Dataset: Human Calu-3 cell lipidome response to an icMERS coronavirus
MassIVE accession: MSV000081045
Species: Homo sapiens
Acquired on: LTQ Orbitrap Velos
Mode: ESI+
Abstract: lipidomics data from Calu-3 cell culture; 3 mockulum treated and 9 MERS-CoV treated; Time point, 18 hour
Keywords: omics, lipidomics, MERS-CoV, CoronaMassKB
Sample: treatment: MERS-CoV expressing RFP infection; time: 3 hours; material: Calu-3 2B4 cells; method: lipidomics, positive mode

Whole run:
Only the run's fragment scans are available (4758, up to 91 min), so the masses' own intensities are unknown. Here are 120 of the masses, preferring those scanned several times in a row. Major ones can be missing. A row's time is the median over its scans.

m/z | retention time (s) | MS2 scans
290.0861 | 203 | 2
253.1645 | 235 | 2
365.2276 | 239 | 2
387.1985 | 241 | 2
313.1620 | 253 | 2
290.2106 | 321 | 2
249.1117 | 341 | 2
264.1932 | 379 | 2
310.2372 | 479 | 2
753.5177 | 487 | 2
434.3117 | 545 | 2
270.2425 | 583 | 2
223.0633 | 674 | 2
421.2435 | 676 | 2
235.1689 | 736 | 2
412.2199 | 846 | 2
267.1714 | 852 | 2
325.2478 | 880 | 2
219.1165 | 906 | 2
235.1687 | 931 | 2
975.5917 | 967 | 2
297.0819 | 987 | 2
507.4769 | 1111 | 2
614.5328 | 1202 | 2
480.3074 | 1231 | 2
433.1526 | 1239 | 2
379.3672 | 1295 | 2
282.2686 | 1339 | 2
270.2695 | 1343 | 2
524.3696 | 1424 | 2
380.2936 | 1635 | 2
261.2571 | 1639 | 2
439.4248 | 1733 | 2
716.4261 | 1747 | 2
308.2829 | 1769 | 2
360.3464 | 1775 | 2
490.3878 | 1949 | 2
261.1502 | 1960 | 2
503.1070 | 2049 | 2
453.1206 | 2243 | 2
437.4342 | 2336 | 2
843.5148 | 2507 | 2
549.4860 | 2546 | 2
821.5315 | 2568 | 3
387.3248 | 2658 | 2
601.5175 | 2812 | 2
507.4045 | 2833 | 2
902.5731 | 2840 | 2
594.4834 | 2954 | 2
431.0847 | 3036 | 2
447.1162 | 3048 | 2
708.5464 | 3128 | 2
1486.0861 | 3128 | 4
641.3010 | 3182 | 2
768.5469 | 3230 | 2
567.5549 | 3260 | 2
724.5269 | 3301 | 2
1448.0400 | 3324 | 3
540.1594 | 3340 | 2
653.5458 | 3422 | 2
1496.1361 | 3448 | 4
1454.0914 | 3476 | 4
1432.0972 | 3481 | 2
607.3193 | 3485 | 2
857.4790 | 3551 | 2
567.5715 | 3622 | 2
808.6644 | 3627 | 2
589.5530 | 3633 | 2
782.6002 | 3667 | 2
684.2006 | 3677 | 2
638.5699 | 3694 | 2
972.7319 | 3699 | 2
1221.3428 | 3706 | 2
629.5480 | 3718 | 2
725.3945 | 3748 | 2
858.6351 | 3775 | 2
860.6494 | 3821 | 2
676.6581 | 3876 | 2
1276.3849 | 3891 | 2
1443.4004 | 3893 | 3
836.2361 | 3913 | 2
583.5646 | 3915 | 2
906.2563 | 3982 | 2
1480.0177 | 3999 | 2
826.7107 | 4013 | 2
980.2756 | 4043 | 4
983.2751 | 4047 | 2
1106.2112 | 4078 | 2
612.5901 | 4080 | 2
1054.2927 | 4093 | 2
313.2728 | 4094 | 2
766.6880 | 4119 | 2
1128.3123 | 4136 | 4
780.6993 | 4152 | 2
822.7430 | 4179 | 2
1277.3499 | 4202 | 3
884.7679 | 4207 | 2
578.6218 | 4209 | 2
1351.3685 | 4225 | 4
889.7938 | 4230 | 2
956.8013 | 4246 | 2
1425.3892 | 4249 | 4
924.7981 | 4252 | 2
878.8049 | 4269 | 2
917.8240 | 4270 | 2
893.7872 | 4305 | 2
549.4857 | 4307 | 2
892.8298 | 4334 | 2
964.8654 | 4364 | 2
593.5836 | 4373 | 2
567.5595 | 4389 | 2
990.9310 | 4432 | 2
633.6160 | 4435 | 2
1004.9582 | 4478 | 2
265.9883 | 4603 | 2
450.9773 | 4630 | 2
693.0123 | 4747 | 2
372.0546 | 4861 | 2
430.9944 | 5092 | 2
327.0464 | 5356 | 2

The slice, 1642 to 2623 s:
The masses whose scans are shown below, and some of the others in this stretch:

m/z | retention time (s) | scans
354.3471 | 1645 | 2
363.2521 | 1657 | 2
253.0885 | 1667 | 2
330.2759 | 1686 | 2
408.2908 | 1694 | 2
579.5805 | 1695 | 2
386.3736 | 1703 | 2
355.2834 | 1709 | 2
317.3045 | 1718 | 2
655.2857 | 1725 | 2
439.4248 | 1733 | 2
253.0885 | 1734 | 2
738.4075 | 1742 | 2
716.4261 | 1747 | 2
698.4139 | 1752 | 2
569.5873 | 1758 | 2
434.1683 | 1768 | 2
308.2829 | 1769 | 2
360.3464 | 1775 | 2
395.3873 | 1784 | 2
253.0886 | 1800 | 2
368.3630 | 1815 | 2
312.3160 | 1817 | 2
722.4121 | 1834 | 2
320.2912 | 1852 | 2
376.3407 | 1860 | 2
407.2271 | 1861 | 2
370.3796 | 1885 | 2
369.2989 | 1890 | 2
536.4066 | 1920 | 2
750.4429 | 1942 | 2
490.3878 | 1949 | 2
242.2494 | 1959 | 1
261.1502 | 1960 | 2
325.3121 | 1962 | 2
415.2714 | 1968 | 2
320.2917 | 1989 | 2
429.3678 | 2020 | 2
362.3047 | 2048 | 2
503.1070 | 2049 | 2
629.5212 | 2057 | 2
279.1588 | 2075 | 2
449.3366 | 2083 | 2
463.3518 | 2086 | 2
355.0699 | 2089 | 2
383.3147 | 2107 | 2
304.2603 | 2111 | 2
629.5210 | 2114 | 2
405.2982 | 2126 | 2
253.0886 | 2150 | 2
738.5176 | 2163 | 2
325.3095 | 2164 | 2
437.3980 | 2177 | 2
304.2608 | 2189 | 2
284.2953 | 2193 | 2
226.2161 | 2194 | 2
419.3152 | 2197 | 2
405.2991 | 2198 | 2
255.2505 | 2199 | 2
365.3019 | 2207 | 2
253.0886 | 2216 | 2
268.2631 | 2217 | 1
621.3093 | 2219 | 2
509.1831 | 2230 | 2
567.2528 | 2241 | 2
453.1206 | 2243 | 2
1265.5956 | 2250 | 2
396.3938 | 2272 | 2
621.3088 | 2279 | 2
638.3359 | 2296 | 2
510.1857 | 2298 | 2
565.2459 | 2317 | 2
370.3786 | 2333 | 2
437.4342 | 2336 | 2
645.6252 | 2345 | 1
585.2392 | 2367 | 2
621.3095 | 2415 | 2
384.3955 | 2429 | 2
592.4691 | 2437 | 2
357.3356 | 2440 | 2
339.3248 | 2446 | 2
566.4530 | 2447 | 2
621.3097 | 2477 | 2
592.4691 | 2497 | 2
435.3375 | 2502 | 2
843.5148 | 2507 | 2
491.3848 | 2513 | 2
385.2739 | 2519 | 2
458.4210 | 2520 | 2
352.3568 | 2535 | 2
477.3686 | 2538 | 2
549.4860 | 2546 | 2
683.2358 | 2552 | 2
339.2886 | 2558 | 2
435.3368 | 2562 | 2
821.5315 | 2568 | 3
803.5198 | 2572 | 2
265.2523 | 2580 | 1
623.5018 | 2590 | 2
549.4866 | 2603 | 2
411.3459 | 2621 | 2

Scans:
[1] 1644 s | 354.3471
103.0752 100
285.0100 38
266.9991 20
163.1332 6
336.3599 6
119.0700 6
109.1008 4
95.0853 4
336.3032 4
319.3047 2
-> Low-mass fragments fit 119.0700 C5H11O3+, 103.0752 C5H11O2+. No formula scored well. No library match.

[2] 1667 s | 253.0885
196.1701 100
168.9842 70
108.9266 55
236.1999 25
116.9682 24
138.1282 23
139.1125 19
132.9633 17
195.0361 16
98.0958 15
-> Low-mass fragments fit 139.1125 C9H15O+. No formula scored well. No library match.

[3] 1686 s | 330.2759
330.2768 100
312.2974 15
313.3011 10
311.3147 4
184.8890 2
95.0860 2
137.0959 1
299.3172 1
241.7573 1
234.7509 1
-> Composition C20H37NNaO+; not identified further. This ion alone may not settle the call.

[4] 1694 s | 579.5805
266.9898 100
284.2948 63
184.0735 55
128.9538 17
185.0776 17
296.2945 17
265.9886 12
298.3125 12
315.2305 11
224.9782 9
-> No formula scored well. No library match.

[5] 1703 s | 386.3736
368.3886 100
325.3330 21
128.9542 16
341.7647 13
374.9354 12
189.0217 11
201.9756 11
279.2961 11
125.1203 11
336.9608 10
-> Tentative composition C22H48N3O2+. A better scan would help confirm this.

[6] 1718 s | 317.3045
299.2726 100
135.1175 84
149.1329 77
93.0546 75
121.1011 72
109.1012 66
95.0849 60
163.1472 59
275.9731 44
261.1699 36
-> Composition C19H41O3+; not identified further. A better scan would help confirm this.

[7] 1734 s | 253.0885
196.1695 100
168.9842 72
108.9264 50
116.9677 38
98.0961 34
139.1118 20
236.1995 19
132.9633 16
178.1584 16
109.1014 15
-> Low-mass fragments fit 139.1118 C9H15O+, 109.1014 C8H13+. No formula scored well. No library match.

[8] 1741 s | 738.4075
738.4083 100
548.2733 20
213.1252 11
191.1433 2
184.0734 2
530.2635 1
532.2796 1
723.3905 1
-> Tentative formulas, best first: C35H66NO11P2+, score 0.10. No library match.

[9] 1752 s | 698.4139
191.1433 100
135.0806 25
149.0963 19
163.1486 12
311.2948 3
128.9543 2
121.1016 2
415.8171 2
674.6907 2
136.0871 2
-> Low-mass fragments fit 163.1486 C12H19+, 149.0963 C10H13O+, 135.0806 C9H11O+. Tentative formulas, best first: C42H56N3O6+, score 0.11. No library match.

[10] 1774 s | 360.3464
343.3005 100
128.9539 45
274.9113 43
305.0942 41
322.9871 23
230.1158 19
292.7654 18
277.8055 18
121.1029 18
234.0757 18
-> Tentative composition C21H46NO3+. A better scan would help confirm this.

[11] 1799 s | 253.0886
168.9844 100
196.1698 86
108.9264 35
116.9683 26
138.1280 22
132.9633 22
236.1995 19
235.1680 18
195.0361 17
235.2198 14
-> No formula scored well. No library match.

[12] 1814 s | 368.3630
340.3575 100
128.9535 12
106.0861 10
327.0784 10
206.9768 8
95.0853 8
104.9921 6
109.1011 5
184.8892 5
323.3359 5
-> Low-mass fragments fit 109.1011 C8H13+, 106.0861 C4H12NO2+, 95.0853 C7H11+. Tentative formulas, best first: C22H46N3O+, score 0.08. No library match.

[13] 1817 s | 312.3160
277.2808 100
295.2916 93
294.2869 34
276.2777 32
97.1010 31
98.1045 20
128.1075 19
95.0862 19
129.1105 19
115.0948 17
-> Mass differences fit NH3 to 295.2916, H2O + NH3 to 277.2808. Low-mass fragments fit 97.1010 C7H13+, 95.0862 C7H11+. No formula scored well. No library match.

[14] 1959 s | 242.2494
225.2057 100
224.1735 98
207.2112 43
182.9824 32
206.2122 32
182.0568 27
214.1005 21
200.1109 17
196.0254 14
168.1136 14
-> No formula scored well. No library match.

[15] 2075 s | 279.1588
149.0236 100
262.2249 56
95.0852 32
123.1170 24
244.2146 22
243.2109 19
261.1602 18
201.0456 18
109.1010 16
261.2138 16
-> C16H23O4+; most likely C16H22O4 as [M+H]+. No structure assigned.

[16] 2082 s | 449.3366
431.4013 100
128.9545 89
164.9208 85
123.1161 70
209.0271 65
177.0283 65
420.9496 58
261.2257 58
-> Tentative composition C26H45N2O4+. A better scan would help confirm this.

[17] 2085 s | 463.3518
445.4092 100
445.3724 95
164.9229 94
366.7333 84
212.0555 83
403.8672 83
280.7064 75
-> Tentative composition C27H47N2O4+. A better scan would help confirm this.

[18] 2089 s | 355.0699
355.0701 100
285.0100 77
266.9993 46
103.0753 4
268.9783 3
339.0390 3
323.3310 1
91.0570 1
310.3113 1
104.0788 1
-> Reads as siloxane background ion. (p = 0.95)

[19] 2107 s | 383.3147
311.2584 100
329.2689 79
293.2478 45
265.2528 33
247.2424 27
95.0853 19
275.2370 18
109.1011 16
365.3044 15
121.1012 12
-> Composition C23H43O4+; not identified further. (p = 0.98).
Assigned peaks:
- 365.3044: C23H41O3+ (loss of H2O)
- 329.2689: C19H37O4+ (loss of C4H6)
- 311.2584: C19H35O3+ (loss of C4H8O)
- 293.2478: C19H33O2+ (loss of C4H10O2)
- 265.2528: C18H33O+
- 247.2424: C18H31+
- 121.1012: C9H13+
- 109.1011: C8H13+
- 95.0853: C7H11+

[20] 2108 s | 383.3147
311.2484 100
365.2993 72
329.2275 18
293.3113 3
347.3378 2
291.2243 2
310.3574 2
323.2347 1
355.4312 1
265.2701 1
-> Composition C23H43O4+; not identified further. A better scan would help confirm this. Much of the strong signal is not assigned to this ion.

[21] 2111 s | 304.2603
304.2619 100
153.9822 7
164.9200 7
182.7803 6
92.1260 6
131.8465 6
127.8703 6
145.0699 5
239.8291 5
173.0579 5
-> Composition C18H35NNaO+; not identified further. This ion alone may not settle the call.

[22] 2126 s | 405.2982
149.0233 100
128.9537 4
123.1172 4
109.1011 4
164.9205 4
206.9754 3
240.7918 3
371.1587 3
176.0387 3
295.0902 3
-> Tentative composition C25H41O4+. A better scan would help confirm this. (p = 0.72).
Assigned peaks:
- 149.0233: C8H5O3+

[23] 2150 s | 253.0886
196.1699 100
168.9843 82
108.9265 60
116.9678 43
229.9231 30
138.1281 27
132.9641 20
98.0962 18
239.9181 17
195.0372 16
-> No formula scored well. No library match.

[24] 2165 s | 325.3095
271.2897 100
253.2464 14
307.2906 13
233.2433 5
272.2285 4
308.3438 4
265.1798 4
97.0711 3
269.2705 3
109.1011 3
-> Composition C21H41O2+; not identified further. A better scan would help confirm this. Much of the strong signal is not assigned to this ion.

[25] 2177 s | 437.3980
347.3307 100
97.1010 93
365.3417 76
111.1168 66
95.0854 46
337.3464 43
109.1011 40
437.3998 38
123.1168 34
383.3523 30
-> Tentative composition C28H53O3+. (p = 0.72).
Assigned peaks:
- 437.3998: C28H53O3+ (precursor)
- 383.3523: C24H47O3+ (loss of C4H6)
- 365.3417: C24H45O2+ (loss of C4H8O)
- 347.3307: C24H43O+ (loss of C4H10O2)
- 337.3464: C23H45O+
- 123.1168: C9H15+
- 111.1168: C8H15+
- 109.1011: C8H13+
- 97.1010: C7H13+
- 95.0854: C7H11+

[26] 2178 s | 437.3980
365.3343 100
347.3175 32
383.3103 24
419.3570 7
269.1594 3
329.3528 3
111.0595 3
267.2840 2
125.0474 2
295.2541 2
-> Tentative composition C28H53O3+. A better scan would help confirm this. Much of the strong signal is not assigned to this ion.

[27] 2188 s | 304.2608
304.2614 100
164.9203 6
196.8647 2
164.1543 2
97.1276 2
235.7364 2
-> Composition C18H35NNaO+; not identified further. This ion alone may not settle the call.

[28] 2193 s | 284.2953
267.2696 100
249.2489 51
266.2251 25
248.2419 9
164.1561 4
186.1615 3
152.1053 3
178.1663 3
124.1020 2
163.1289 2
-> Tentative composition C18H38NO+. A better scan would help confirm this. (p = 0.70).
Assigned peaks:
- 267.2696: C18H35O+ (loss of NH3)

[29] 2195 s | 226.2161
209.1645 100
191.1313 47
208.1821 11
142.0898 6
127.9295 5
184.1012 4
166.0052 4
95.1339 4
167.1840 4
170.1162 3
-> Composition C14H28NO+; not identified further. A better scan would help confirm this. Much of the strong signal is not assigned to this ion.

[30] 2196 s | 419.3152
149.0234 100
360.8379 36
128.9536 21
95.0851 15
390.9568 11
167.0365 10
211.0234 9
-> C26H43O4+; most likely C26H42O4 as [M+H]+. No structure assigned. (p = 0.82). Class: Benzene and substituted derivatives. A better scan would help confirm this.
Assigned peaks:
- 149.0234: C8H5O3+
- 95.0851: C7H11+

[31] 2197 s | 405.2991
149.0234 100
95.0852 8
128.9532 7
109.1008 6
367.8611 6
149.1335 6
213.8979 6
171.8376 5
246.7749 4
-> Tentative composition C25H41O4+. (p = 0.69). Class: Benzene and substituted derivatives.
Assigned peaks:
- 149.1335: C11H17+
- 149.0234: C8H5O3+
- 109.1008: C8H13+
- 95.0852: C7H11+

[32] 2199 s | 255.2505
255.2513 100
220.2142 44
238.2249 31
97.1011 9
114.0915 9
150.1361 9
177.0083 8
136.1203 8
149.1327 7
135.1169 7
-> Composition C16H32NO+; not identified further. The selected precursor is its M+1 isotope peak.

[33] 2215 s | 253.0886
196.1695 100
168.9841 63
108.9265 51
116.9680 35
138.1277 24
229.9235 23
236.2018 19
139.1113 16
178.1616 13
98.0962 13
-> No formula scored well. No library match.

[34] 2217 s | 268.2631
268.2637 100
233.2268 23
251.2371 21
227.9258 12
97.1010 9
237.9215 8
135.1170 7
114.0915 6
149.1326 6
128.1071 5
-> Tentatively the lipid FA 17:1 amide (C17H33NO, [M+H]+). (p = 0.54).
Assigned peaks:
- 268.2637: C17H34NO+ (precursor)
- 251.2371: C17H31O+ (loss of NH3)
- 233.2268: C17H29+ (loss of H2O + NH3)
- 135.1170: C10H15+
- 128.1071: C7H14NO+
- 114.0915: C6H12NO+
- 97.1010: C7H13+

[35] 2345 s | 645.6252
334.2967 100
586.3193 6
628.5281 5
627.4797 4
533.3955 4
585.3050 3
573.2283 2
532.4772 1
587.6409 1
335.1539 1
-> Composition C40H82N2NaO2+; not identified further. This ion alone may not settle the call. (p = 0.93)

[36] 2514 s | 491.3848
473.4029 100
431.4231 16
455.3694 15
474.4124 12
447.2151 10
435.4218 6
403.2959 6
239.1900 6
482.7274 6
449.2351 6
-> Tentative composition C29H51N2O4+. A better scan would help confirm this.

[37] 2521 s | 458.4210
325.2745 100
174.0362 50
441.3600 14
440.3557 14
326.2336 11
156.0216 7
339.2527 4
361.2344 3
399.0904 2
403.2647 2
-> Composition C27H56NO4+; not identified further. A better scan would help confirm this. Much of the strong signal is not assigned to this ion.

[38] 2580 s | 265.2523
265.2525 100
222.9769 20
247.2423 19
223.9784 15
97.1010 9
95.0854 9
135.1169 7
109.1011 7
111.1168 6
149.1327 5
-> Composition C18H33O+; not identified further. (p = 1.00). Class: Fatty Acyls.
Assigned peaks:
- 265.2525: C18H33O+ (precursor)
- 247.2423: C18H31+ (loss of H2O)
- 149.1327: C11H17+
- 135.1169: C10H15+
- 111.1168: C8H15+
- 109.1011: C8H13+
- 97.1010: C7H13+
- 95.0854: C7H11+

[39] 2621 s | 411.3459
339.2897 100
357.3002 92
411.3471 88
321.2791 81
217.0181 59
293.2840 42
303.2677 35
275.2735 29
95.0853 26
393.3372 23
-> Tentative composition C25H47O4+. (p = 0.74).
Assigned peaks:
- 411.3471: C25H47O4+ (precursor)
- 393.3372: C25H45O3+ (loss of H2O)
- 357.3002: C21H41O4+ (loss of C4H6)
- 339.2897: C21H39O3+ (loss of C4H8O)
- 321.2791: C21H37O2+ (loss of C4H10O2)
- 293.2840: C20H37O+
- 275.2735: C20H35+
- 95.0853: C7H11+

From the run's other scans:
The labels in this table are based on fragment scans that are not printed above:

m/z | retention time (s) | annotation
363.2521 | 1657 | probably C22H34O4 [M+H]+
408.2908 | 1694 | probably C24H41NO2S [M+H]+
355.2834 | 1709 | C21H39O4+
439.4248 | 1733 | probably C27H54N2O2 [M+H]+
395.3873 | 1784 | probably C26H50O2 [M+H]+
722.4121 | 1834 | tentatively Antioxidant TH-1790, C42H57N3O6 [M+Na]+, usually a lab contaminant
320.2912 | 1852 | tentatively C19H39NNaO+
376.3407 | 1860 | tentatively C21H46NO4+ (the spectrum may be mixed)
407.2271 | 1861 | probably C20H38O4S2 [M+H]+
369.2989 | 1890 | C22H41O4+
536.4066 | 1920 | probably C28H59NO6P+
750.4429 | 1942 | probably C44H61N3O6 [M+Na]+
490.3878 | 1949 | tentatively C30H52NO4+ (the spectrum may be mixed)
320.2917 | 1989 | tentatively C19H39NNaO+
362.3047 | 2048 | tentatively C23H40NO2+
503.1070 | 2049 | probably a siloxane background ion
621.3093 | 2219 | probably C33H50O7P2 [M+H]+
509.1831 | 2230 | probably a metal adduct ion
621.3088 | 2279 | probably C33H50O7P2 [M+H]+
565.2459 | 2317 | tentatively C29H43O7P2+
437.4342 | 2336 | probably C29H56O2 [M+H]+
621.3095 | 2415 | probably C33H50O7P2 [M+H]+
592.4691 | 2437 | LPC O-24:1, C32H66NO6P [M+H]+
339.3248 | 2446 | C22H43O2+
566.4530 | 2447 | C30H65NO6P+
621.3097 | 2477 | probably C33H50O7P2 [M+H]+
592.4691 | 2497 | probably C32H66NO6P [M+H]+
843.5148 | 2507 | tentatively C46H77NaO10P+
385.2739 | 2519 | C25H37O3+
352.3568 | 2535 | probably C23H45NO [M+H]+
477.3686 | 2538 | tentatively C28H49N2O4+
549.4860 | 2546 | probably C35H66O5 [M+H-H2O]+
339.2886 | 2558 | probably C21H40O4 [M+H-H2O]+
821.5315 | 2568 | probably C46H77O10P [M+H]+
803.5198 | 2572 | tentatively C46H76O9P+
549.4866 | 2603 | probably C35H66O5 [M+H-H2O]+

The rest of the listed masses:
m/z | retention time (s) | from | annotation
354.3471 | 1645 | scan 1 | no label
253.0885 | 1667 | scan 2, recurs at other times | no label (perhaps background, or a peak's tail)
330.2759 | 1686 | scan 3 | probably C20H37NNaO+
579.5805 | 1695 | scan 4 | no label
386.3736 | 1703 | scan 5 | tentatively C22H48N3O2+
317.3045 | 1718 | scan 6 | probably C19H41O3+
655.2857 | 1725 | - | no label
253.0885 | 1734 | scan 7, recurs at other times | no label (perhaps background, or a peak's tail)
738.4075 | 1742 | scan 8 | no label
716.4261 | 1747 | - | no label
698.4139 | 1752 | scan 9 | no label
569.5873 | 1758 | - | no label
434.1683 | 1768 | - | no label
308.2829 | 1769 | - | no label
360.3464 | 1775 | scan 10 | tentatively C21H46NO3+
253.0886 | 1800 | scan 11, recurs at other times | no label (perhaps background, or a peak's tail)
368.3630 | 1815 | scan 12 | no label
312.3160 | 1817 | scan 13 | no label
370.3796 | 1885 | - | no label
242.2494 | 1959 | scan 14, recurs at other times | no label (perhaps background, or a peak's tail)
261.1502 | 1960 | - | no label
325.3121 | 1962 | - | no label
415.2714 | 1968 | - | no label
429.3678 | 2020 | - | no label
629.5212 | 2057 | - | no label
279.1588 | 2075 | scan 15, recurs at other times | probably C16H22O4 [M+H]+ (perhaps background, or a peak's tail)
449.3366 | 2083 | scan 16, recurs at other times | tentatively C26H45N2O4+ (perhaps background, or a peak's tail)
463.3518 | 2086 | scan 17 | tentatively C27H47N2O4+
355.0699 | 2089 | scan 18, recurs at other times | probably a siloxane background ion (perhaps background, or a peak's tail)
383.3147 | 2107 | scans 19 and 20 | C23H43O4+
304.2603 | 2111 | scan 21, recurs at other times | probably C18H35NNaO+ (perhaps background, or a peak's tail)
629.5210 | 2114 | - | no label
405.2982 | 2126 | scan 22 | tentatively C25H41O4+
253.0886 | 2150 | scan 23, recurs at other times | no label (perhaps background, or a peak's tail)
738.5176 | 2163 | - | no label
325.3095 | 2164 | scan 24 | probably C21H41O2+ (the spectrum may be mixed)
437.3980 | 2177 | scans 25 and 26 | tentatively C28H53O3+
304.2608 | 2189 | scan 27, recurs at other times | probably C18H35NNaO+ (perhaps background, or a peak's tail)
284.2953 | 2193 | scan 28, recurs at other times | tentatively C18H38NO+ (perhaps background, or a peak's tail)
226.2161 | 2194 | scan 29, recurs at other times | probably C14H28NO+ (the spectrum may be mixed) (perhaps background, or a peak's tail)
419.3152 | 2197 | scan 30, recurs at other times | probably C26H42O4 [M+H]+ (perhaps background, or a peak's tail)
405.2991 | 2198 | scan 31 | tentatively C25H41O4+
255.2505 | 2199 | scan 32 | perhaps an isotope peak of C16H32NO+
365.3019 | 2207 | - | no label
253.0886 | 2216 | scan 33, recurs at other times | no label (perhaps background, or a peak's tail)
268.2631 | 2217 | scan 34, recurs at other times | tentatively FA 17:1 amide, C17H33NO [M+H]+, usually a lab contaminant (perhaps background, or a peak's tail)
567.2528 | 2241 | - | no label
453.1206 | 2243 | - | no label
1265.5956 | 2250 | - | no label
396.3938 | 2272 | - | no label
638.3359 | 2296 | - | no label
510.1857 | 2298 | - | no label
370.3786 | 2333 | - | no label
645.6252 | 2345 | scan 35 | probably C40H82N2NaO2+
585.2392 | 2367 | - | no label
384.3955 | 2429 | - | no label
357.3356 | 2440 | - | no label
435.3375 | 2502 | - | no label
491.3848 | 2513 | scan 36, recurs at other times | tentatively C29H51N2O4+ (perhaps background, or a peak's tail)
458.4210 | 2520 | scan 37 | probably C27H56NO4+ (the spectrum may be mixed)
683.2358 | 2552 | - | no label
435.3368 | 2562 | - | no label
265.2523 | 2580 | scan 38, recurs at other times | C18H33O+ (perhaps background, or a peak's tail)
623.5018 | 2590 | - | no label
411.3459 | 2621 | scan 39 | tentatively C25H47O4+